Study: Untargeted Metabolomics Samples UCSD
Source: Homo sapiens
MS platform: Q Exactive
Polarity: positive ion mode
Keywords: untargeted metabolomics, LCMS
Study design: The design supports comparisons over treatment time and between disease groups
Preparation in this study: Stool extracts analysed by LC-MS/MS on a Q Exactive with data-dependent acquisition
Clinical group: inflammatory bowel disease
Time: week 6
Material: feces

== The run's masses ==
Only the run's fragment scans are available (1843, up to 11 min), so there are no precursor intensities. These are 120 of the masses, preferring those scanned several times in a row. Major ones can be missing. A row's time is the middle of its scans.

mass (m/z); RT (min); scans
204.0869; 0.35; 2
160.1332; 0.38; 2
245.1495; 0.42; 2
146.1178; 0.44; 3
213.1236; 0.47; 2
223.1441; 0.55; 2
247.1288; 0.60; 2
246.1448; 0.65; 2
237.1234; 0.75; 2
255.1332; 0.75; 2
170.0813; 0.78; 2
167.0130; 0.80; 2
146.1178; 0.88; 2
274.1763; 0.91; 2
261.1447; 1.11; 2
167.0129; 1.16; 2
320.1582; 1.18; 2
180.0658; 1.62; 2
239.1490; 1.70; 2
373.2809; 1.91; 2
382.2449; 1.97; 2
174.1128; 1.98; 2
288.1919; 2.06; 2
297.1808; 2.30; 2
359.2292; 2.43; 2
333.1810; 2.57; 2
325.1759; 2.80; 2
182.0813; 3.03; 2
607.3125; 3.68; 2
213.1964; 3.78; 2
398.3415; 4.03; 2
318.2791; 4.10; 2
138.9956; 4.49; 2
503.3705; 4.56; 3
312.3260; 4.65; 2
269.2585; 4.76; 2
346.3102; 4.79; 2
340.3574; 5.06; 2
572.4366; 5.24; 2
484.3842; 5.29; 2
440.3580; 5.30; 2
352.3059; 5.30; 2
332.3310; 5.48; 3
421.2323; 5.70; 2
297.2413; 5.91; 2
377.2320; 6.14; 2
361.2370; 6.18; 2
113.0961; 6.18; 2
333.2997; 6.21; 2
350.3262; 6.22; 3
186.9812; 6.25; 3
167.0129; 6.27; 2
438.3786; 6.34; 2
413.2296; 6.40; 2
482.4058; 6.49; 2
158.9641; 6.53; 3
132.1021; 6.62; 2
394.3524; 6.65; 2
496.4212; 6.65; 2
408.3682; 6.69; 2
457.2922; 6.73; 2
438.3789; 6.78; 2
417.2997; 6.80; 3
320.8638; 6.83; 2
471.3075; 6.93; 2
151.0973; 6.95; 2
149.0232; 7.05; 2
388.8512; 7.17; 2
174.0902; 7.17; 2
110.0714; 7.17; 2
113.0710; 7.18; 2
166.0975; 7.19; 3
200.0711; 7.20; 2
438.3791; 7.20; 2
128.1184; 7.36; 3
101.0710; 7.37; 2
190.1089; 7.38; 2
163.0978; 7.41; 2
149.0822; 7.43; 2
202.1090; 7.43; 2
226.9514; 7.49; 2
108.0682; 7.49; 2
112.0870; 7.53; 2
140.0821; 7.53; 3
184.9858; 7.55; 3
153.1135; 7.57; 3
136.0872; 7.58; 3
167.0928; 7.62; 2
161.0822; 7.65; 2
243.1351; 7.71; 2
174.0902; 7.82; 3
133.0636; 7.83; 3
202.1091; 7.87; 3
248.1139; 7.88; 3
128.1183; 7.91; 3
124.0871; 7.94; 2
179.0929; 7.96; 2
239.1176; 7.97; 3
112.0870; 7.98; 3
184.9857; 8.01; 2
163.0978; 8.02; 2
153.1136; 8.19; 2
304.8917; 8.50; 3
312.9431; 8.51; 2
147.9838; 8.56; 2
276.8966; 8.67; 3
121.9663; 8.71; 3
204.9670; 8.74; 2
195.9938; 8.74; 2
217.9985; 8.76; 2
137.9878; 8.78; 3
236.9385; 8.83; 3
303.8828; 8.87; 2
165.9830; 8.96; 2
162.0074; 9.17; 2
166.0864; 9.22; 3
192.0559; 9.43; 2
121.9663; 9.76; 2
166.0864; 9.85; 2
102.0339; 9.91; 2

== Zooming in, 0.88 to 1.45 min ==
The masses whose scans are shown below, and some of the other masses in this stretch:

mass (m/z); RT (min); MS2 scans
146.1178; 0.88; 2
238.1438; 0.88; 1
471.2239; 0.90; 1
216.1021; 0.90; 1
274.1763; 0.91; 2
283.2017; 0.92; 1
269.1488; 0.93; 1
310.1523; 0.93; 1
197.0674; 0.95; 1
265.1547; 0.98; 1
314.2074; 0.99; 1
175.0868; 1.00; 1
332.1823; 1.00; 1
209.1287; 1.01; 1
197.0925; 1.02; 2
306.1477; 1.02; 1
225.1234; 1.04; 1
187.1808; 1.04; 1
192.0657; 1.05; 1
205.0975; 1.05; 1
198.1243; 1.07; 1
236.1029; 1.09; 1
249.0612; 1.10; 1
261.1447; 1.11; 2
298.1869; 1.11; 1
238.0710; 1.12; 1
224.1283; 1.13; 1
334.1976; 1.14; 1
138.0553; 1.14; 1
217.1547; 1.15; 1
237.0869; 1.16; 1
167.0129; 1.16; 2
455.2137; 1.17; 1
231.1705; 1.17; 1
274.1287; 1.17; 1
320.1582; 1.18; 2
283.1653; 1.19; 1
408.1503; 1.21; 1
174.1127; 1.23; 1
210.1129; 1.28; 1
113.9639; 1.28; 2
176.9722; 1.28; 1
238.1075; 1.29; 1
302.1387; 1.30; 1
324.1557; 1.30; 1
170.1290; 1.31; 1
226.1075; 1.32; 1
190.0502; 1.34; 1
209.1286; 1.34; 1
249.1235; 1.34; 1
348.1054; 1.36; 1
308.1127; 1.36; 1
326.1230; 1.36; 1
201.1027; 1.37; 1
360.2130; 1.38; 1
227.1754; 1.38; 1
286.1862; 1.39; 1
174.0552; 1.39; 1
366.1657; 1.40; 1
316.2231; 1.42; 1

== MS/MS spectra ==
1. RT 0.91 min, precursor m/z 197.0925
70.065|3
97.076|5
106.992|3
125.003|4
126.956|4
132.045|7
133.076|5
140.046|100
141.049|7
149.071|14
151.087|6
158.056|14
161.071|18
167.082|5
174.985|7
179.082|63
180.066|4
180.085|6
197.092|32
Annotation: Ion formula C9H13N2O3+; adduct and structure open. A better scan would help confirm this.

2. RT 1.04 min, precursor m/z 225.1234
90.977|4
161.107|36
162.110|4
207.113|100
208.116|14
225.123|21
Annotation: C11H17N2O3+; most likely C11H16N2O3 as [M+H]+. No structure assigned.
Fragment ions: 225.123: C11H17N2O3+ precursor; 207.113: C11H15N2O2+ (loss of H2O); 161.107: C10H13N2+ (loss of CH2O2 + H2O)

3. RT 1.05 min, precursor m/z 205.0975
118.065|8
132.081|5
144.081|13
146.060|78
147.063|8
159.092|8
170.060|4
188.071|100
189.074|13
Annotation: Putatively Tryptophan (C11H12N2O2, [M+H]+): NC(Cc1c[nH]c2ccccc12)C(=O)O The isomer O=C(O)CNCc1c[nH]c2ccccc12 fits about as well. Class: Organoheterocyclic compounds > Indoles and derivatives.
Fragment ions: 188.071: C11H10NO2+ (loss of NH3); 170.060: C11H8NO+ (loss of H2O + NH3); 159.092: C10H11N2+ (loss of CH2O2); 146.060: C9H8NO+ (loss of C2H5NO); 144.081: C10H10N+ (loss of CH3NO2); 132.081: C9H10N+ (loss of C2H3NO2); 118.065: C8H8N+ (loss of C3H5NO2)

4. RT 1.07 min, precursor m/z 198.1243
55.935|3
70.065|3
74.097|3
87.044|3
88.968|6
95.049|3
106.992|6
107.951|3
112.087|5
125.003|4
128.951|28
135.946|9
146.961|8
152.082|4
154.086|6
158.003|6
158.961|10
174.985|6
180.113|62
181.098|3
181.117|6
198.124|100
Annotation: Ion formula probably C9H16N3O2+.
Candidates for C9H15N3O2 [M+H]+, with the chance of each: O=C(O)CCCNCCc1cnc[nH]1 (in silico) (13%); other (87%)
Fragment ions: 198.124: C9H16N3O2+ precursor; 181.098: C9H13N2O2+ (loss of NH3); 180.113: C9H14N3O+ (loss of H2O); 154.086: C8H12NO2+ (loss of CH4N2); 152.082: C7H10N3O+ (loss of C2H6O); 112.087: C5H10N3+ (loss of C4H6O2); 95.049: C6H7O+ (loss of C3H9N3O); 87.044: C4H7O2+ (loss of C5H9N3); 74.097: C4H12N+ (loss of C5H4N2O2); 70.065: C4H8N+ (loss of C5H8N2O2)

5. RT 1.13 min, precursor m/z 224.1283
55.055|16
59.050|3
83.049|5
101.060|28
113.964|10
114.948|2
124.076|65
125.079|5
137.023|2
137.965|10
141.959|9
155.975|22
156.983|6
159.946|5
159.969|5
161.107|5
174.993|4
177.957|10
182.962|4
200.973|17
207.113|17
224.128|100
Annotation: Ion formula C12H18NO3+; adduct and structure open. Class: Pyridines and derivatives.
Fragment ions: 224.128: C12H18NO3+ precursor; 124.076: C7H10NO+ (loss of C5H8O2); 101.060: C5H9O2+ (loss of C7H9NO); 83.049: C5H7O+ (loss of C7H11NO2); 59.050: C3H7O+ (loss of C9H11NO2); 55.055: C4H7+ (loss of C8H11NO3)

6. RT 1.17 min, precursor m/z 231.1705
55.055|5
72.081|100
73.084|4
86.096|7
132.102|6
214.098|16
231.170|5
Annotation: C11H23N2O3+; most likely C11H22N2O3 as [M+H]+. No structure assigned. Class: Carboxylic acids and derivatives.
Candidates for C11H22N2O3 [M+H]+, with the chance of each: Valylleucine, CC(C)CC(NC(=O)C(N)C(C)C)C(=O)O (8%); ValylIsoleucine, CCC(C)C(NC(=O)C(N)C(C)C)C(=O)O (5%); other (87%)
Fragment ions: 231.170: C11H23N2O3+ precursor; 132.102: C6H14NO2+ (loss of C5H9NO); 86.096: C5H12N+ (loss of C6H11NO3); 72.081: C4H10N+ (loss of C7H13NO3); 55.055: C4H7+ (loss of C7H16N2O3)

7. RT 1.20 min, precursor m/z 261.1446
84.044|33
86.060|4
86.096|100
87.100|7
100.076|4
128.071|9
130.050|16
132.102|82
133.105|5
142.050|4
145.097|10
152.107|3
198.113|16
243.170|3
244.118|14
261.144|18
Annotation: gamma-Glutamylleucine, C11H20N2O5, [M+H]+, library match (level 2). SMILES CC(C)CC(NC(=O)CCC(N)C(=O)O)C(=O)O A positional isomer or stereoisomer could give the same spectrum. Class: Organic acids and derivatives / Carboxylic acids and derivatives.
Fragment ions: 261.144: C11H21N2O5+ precursor; 244.118: C11H18NO5+ (loss of NH3); 198.113: C10H16NO3+ (loss of CH5NO2); 152.107: C9H14NO+ (loss of C2H7NO4); 142.050: C6H8NO3+ (loss of C5H13NO2); 132.102: C6H14NO2+ (loss of C5H7NO3); 130.050: C5H8NO3+ (loss of C6H13NO2); 86.096: C5H12N+ (loss of C6H9NO5); 86.060: C4H8NO+ (loss of C7H13NO4); 84.044: C4H6NO+ (loss of C7H15NO4)

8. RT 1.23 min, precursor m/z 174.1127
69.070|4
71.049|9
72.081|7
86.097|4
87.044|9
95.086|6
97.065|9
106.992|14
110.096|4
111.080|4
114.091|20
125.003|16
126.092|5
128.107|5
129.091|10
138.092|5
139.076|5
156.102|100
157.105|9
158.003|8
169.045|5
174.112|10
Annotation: C8H16NO3+; most likely C8H15NO3 as [M+H]+. No structure assigned.
Fragment ions: 174.112: C8H16NO3+ precursor; 156.102: C8H14NO2+ (loss of H2O); 139.076: C8H11O2+ (loss of H2O + NH3); 138.092: C8H12NO+ (loss of 2 H2O); 129.091: C7H13O2+ (loss of CH3NO); 128.107: C7H14NO+ (loss of CH2O2); 126.092: C7H12NO+ (loss of CH4O2); 114.091: C6H12NO+ (loss of C2H4O2); 111.080: C7H11O+ (loss of CH5NO2); 110.096: C7H12N+ (loss of CH2O2 + H2O); 97.065: C6H9O+ (loss of C2H7NO2); 95.086: C7H11+ (loss of CH5NO3); 87.044: C4H7O2+ (loss of C4H9NO); 72.081: C4H10N+ (loss of C4H6O3); 71.049: C4H7O+ (loss of C4H9NO2)

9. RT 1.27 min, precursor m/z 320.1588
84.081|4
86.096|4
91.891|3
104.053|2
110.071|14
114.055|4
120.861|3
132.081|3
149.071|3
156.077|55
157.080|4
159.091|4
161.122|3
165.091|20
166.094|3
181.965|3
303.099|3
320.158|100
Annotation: Ion formula probably C14H23N3NaO4+. This ion alone may not settle the call.
Fragment ions: 320.158: C14H23N3NaO4+ precursor; 165.091: C10H13O2+ (loss of C4H10N3NaO2); 159.091: C10H11N2+; 156.077: C6H10N3O2+ (loss of C8H13NaO2); 149.071: C8H9N2O+ (loss of C6H14NNaO3); 132.081: C9H10N+ (loss of C5H13N2NaO4); 114.055: C5H8NO2+; 110.071: C5H8N3+; 86.096: C5H12N+; 84.081: C5H10N+

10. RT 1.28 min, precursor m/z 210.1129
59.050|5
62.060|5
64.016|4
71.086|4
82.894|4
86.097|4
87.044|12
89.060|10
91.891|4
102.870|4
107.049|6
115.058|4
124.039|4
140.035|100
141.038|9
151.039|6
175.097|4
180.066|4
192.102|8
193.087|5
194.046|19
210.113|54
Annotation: C11H16NO3+; most likely C11H15NO3 as [M+H]+. No structure assigned.
Candidates for C11H15NO3 [M+H]+, with the chance of each: CC(C)CCOC(=O)c1cccnc1O (in silico) (15%); CCC(C)COC(=O)c1cccnc1O (in silico) (3%); other (82%)
Fragment ions: 210.113: C11H16NO3+ precursor; 193.087: C11H13O3+ (loss of NH3); 192.102: C11H14NO2+ (loss of H2O); 151.039: C8H7O3+ (loss of C3H9N); 140.035: C6H6NO3+ (loss of C5H10); 107.049: C7H7O+ (loss of C4H9NO2); 87.044: C4H7O2+ (loss of C7H9NO); 71.086: C5H11+ (loss of C6H5NO3); 62.060: C2H8NO+ (loss of C9H8O2); 59.050: C3H7O+ (loss of C8H9NO2)

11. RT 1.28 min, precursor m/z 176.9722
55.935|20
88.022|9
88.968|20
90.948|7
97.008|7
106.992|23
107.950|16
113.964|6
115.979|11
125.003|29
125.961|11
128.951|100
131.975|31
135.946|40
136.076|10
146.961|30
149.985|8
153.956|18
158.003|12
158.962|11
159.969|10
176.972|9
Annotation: Reads as inorganic or metal-containing ion.

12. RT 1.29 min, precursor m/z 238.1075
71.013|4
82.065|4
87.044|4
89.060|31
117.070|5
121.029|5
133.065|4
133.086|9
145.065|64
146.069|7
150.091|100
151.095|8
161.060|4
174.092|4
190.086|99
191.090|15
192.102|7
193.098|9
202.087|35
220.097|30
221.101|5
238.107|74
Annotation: Ion formula C12H16NO4+; adduct and structure open.
Fragment ions: 238.107: C12H16NO4+ precursor; 220.097: C12H14NO3+ (loss of H2O); 202.087: C12H12NO2+ (loss of 2 H2O); 192.102: C11H14NO2+ (loss of CH2O2); 190.086: C11H12NO2+ (loss of CH4O2); 174.092: C11H12NO+ (loss of CH2O2 + H2O); 161.060: C10H9O2+ (loss of C2H7NO2); 150.091: C9H12NO+ (loss of C3H4O3); 145.065: C10H9O+ (loss of C2H7NO3); 133.086: C6H13O3+ (loss of C6H3NO); 133.065: C9H9O+ (loss of C3H7NO3); 121.029: C7H5O2+ (loss of C5H11NO2); 117.070: C9H9+ (loss of C3H7NO4); 89.060: C4H9O2+ (loss of C8H7NO2); 87.044: C4H7O2+ (loss of C8H9NO2); 71.013: C3H3O2+ (loss of C9H13NO2)

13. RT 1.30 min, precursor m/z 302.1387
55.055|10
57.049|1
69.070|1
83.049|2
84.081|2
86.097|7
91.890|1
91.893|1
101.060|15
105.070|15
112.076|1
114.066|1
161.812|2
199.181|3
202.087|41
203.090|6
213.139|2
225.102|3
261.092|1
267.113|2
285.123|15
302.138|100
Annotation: Ion formula probably C17H20NO4+.
Fragment ions: 302.138: C17H20NO4+ precursor; 202.087: C12H12NO2+ (loss of C5H8O2); 105.070: C8H9+ (loss of C9H11NO4); 101.060: C5H9O2+; 86.097: C5H12N+; 84.081: C5H10N+; 83.049: C5H7O+; 55.055: C4H7+

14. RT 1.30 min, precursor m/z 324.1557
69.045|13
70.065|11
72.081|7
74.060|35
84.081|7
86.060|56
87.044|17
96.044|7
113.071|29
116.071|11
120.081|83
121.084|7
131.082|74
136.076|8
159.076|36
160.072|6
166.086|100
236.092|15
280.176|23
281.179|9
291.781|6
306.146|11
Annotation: Tentatively Gly-Thr-Phe, CC(O)C(NC(=O)CN)C(=O)NC(Cc1ccccc1)C(=O)O or a related isomer (C15H21N3O5, [M+H]+).
Fragment ions: 306.146: C15H20N3O4+ (loss of H2O); 236.092: C12H14NO4+ (loss of C3H8N2O); 166.086: C9H12NO2+ (loss of C6H10N2O3); 160.072: C5H10N3O3+ (loss of C10H12O2); 159.076: C6H11N2O3+ (loss of C9H11NO2); 136.076: C8H10NO+ (loss of C7H12N2O4); 131.082: C5H11N2O2+ (loss of C10H11NO3); 120.081: C8H10N+; 116.071: C5H10NO2+; 113.071: C5H9N2O+; 96.044: C5H6NO+; 87.044: C4H7O2+; 86.060: C4H8NO+; 84.081: C5H10N+; 74.060: C3H8NO+; 72.081: C4H10N+; 70.065: C4H8N+; 69.045: C3H5N2+

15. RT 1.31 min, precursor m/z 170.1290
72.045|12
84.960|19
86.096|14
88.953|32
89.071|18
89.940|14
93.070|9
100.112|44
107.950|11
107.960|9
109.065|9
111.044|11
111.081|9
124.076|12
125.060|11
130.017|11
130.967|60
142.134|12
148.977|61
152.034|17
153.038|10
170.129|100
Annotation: Ion formula probably C8H16N3O+. This spectrum alone may not be enough to confirm it. Some main peaks are unassigned, so the spectrum may be mixed.

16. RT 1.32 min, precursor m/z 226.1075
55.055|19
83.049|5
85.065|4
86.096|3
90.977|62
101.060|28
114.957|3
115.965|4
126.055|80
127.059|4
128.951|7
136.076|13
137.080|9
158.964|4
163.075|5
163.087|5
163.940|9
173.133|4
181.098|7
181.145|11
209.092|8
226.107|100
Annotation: Ion formula probably C11H16NO4+. This ion alone may not settle the call.
Fragment ions: 226.107: C11H16NO4+ precursor; 163.075: C10H11O2+ (loss of CH5NO2); 136.076: C8H10NO+ (loss of C3H6O3); 126.055: C6H8NO2+ (loss of C5H8O2); 101.060: C5H9O2+ (loss of C6H7NO2); 86.096: C5H12N+ (loss of C6H4O4); 85.065: C5H9O+ (loss of C6H7NO3); 83.049: C5H7O+ (loss of C6H9NO3); 55.055: C4H7+ (loss of C7H9NO4)

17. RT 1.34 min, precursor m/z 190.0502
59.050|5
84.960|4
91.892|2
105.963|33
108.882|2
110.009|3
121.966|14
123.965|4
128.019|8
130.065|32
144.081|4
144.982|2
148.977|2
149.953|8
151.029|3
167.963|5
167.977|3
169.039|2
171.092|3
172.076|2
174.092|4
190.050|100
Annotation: Small ions: 130.065 C9H8N+.

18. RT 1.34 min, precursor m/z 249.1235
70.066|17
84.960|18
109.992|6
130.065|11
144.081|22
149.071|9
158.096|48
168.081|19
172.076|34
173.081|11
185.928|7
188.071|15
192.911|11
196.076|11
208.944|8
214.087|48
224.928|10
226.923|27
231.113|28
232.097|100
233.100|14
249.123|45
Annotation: C13H17N2O3+; most likely C13H16N2O3 as [M+H]+. No structure assigned.
Candidates for C13H16N2O3 [M+H]+, with the chance of each: 2-amino-3-[2-(2-hydroxyethyl)-1H-indol-3-yl]propanoic acid, NC(Cc1c(CCO)[nH]c2ccccc12)C(=O)O (19%); NC(CC12OCCC1Nc1ccccc12)C(=O)O (3%); NC(CC12CCOC1Nc1ccccc12)C(=O)O (3%); other (75%)
Fragment ions: 249.123: C13H17N2O3+ precursor; 232.097: C13H14NO3+ (loss of NH3); 231.113: C13H15N2O2+ (loss of H2O); 214.087: C13H12NO2+ (loss of H2O + NH3); 196.076: C13H10NO+ (loss of 2 H2O + NH3); 188.071: C11H10NO2+ (loss of C2H7NO); 172.076: C11H10NO+ (loss of C2H7NO2); 168.081: C12H10N+; 158.096: C11H12N+ (loss of C2H5NO3); 149.071: C8H9N2O+ (loss of C5H8O2); 144.081: C10H10N+ (loss of C3H7NO3); 130.065: C9H8N+ (loss of C4H9NO3); 70.066: C4H8N+ (loss of C9H9NO3)

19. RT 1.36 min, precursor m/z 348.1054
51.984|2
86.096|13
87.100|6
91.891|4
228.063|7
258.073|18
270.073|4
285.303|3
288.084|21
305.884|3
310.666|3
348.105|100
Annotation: C15H19NNaO7+; most likely C15H19NO7 as [M+Na]+. No structure assigned.
Fragment ions: 348.105: C15H19NNaO7+ precursor; 288.084: C13H15NNaO5+ (loss of C2H4O2); 270.073: C13H13NNaO4+ (loss of C2H6O3); 258.073: C12H13NNaO4+ (loss of C3H6O3); 228.063: C11H11NNaO3+ (loss of C4H8O4); 86.096: C5H12N+

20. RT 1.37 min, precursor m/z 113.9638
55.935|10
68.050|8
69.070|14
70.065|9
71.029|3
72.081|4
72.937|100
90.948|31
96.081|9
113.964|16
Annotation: Reads as iron adduct ion (FeC2H4NO+).

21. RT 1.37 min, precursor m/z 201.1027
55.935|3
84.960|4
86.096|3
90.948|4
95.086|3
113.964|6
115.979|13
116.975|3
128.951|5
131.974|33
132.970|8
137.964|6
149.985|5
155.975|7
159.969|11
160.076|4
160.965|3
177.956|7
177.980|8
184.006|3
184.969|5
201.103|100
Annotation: Small ions: 95.086 C7H11+.

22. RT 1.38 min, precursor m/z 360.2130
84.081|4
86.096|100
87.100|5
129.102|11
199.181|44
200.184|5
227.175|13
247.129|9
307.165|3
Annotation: C16H30N3O6+; most likely C16H29N3O6 as [M+H]+. No structure assigned.
Candidates for C16H29N3O6 [M+H]+, with the chance of each: Ile-Ile-Asp, CCC(C)C(N)C(=O)NC(C(=O)NC(CC(=O)O)C(=O)O)C(C)CC (11%); Ile-Leu-Asp, CCC(C)C(N)C(=O)NC(CC(C)C)C(=O)NC(CC(=O)O)C(=O)O (9%); Leu-Ile-Asp, CCC(C)C(NC(=O)C(N)CC(C)C)C(=O)NC(CC(=O)O)C(=O)O (8%); Leu-Leu-Asp, CC(C)CC(N)C(=O)NC(CC(C)C)C(=O)NC(CC(=O)O)C(=O)O (6%); other (66%)
Fragment ions: 247.129: C10H19N2O5+ (loss of C6H11NO); 227.175: C12H23N2O2+ (loss of C4H7NO4); 199.181: C11H23N2O+ (loss of C5H7NO5); 129.102: C6H13N2O+; 86.096: C5H12N+; 84.081: C5H10N+

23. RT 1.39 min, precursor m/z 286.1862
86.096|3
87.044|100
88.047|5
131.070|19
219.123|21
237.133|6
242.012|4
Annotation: Ion formula probably C11H28NO7+.
Candidates for C11H24O7 [M+NH4]+, with the chance of each: COC(O)COCCOCCOCCOCCO (15%); other (85%)
Fragment ions: 237.133: C10H21O6+; 219.123: C10H19O5+; 131.070: C6H11O3+; 87.044: C4H7O2+

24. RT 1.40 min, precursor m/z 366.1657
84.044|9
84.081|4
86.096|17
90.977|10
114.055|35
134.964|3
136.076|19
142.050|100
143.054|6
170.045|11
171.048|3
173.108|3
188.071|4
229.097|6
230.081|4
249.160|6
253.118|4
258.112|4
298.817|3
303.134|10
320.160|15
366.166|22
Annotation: C17H24N3O6+; most likely C17H23N3O6 as [M+H]+. No structure assigned. A better scan would help confirm this.
Fragment ions: 366.166: C17H24N3O6+ precursor; 320.160: C16H22N3O4+ (loss of CH2O2); 303.134: C16H19N2O4+ (loss of CH5NO2); 249.160: C14H21N2O2+ (loss of C3H3NO4); 229.097: C13H13N2O2+ (loss of C4H11NO4); 170.045: C7H8NO4+ (loss of C10H16N2O2); 142.050: C6H8NO3+; 136.076: C8H10NO+; 114.055: C5H8NO2+; 86.096: C5H12N+; 84.081: C5H10N+; 84.044: C4H6NO+

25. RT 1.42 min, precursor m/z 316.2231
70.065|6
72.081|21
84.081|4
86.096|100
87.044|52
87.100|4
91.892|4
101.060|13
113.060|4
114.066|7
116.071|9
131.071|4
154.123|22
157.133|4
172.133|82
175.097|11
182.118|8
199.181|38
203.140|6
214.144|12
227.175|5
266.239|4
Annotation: C15H30N3O4+; most likely C15H29N3O4 as [M+H]+. No structure assigned.
Candidates for C15H29N3O4 [M+H]+, with the chance of each: Leu-Leu-Ala, CC(C)CC(N)C(=O)NC(CC(C)C)C(=O)NC(C)C(=O)O (6%); Leu-Ala-Ile, CCC(C)C(NC(=O)C(C)NC(=O)C(N)CC(C)C)C(=O)O (4%); other (90%)
Fragment ions: 227.175: C12H23N2O2+ (loss of C3H7NO2); 214.144: C11H20NO3+ (loss of C4H10N2O); 203.140: C9H19N2O3+ (loss of C6H11NO); 199.181: C11H23N2O+ (loss of C4H7NO3); 182.118: C10H16NO2+ (loss of C5H14N2O2); 175.097: C8H15O4+ (loss of C7H15N3); 172.133: C9H18NO2+ (loss of C6H12N2O2); 157.133: C8H17N2O+ (loss of C7H13NO3); 154.123: C9H16NO+ (loss of C6H14N2O3); 131.071: C6H11O3+ (loss of C9H19N3O); 116.071: C5H10NO2+; 114.066: C4H8N3O+; 101.060: C5H9O2+; 87.044: C4H7O2+; 86.096: C5H12N+; 84.081: C5H10N+; 72.081: C4H10N+; 70.065: C4H8N+

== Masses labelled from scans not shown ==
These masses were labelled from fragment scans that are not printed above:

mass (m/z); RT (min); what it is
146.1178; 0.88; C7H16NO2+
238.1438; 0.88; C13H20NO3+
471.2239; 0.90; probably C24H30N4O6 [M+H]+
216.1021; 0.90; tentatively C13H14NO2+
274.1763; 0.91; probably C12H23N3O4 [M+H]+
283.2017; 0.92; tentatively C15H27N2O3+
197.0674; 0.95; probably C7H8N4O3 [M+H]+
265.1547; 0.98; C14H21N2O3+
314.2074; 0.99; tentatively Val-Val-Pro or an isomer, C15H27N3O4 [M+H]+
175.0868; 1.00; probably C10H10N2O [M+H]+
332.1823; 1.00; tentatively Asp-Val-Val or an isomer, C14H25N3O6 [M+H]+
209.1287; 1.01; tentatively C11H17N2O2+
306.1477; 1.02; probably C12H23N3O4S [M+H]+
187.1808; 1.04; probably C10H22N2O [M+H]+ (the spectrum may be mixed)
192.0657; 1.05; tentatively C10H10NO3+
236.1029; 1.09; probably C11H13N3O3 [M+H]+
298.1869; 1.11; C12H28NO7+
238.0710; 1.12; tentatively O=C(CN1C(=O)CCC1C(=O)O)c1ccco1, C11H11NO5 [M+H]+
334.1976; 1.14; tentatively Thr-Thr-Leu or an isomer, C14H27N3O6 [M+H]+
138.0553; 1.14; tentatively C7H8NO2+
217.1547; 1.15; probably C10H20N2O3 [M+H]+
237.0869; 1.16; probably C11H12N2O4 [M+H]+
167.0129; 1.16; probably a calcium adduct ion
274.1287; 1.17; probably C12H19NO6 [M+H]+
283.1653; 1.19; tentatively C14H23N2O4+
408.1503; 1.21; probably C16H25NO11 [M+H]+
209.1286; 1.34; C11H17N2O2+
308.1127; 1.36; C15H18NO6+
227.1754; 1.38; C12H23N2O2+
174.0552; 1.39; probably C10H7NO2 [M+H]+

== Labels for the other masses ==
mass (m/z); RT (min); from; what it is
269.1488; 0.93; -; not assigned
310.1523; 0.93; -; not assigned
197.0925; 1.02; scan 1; probably C9H13N2O3+
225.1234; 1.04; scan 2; probably C11H16N2O3 [M+H]+
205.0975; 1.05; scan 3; putatively Tryptophan or an isomer, C11H12N2O2 [M+H]+
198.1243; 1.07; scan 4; tentatively C9H16N3O2+
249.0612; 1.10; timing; probably [M+2Na-H]+ of the molecule that gives 205.0975 (putatively Tryptophan or an isomer)
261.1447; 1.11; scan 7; putatively gamma-Glutamylleucine or an isomer, C11H20N2O5 [M+H]+
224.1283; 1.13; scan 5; C12H18NO3+
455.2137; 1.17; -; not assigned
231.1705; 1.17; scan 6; probably C11H22N2O3 [M+H]+
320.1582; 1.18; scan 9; tentatively C14H23N3NaO4+
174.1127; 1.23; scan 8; probably C8H15NO3 [M+H]+
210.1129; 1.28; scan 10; probably C11H15NO3 [M+H]+
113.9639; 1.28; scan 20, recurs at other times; probably an iron adduct ion (perhaps background, or a peak's tail)
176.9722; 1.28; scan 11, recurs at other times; probably an inorganic or metal-containing ion (perhaps background, or a peak's tail)
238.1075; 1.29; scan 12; C12H16NO4+
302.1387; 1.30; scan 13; tentatively C17H20NO4+
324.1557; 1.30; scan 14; tentatively Gly-Thr-Phe or an isomer, C15H21N3O5 [M+H]+
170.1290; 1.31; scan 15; tentatively C8H16N3O+ (the spectrum may be mixed)
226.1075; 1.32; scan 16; tentatively C11H16NO4+
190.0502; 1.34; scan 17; not assigned
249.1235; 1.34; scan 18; probably C13H16N2O3 [M+H]+
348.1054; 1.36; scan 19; probably C15H19NO7 [M+Na]+
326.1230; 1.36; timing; probably [M+H]+ of the molecule that gives 348.1054 (C15H19NO7)
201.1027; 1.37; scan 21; not assigned
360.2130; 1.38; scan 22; probably C16H29N3O6 [M+H]+
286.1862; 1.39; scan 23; tentatively C11H28NO7+
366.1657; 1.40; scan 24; probably C17H23N3O6 [M+H]+
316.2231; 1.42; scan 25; probably C15H29N3O4 [M+H]+

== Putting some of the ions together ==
- At 1.05 min, 2 masses probably come from one molecule, putatively Tryptophan or an isomer (C11H12N2O2): 205.0975 [M+H]+ and 249.0612 [M+2Na-H]+.
- At 1.36 min, 2 masses probably come from one molecule, C15H19NO7: 348.1054 [M+Na]+ and 326.1230 [M+H]+.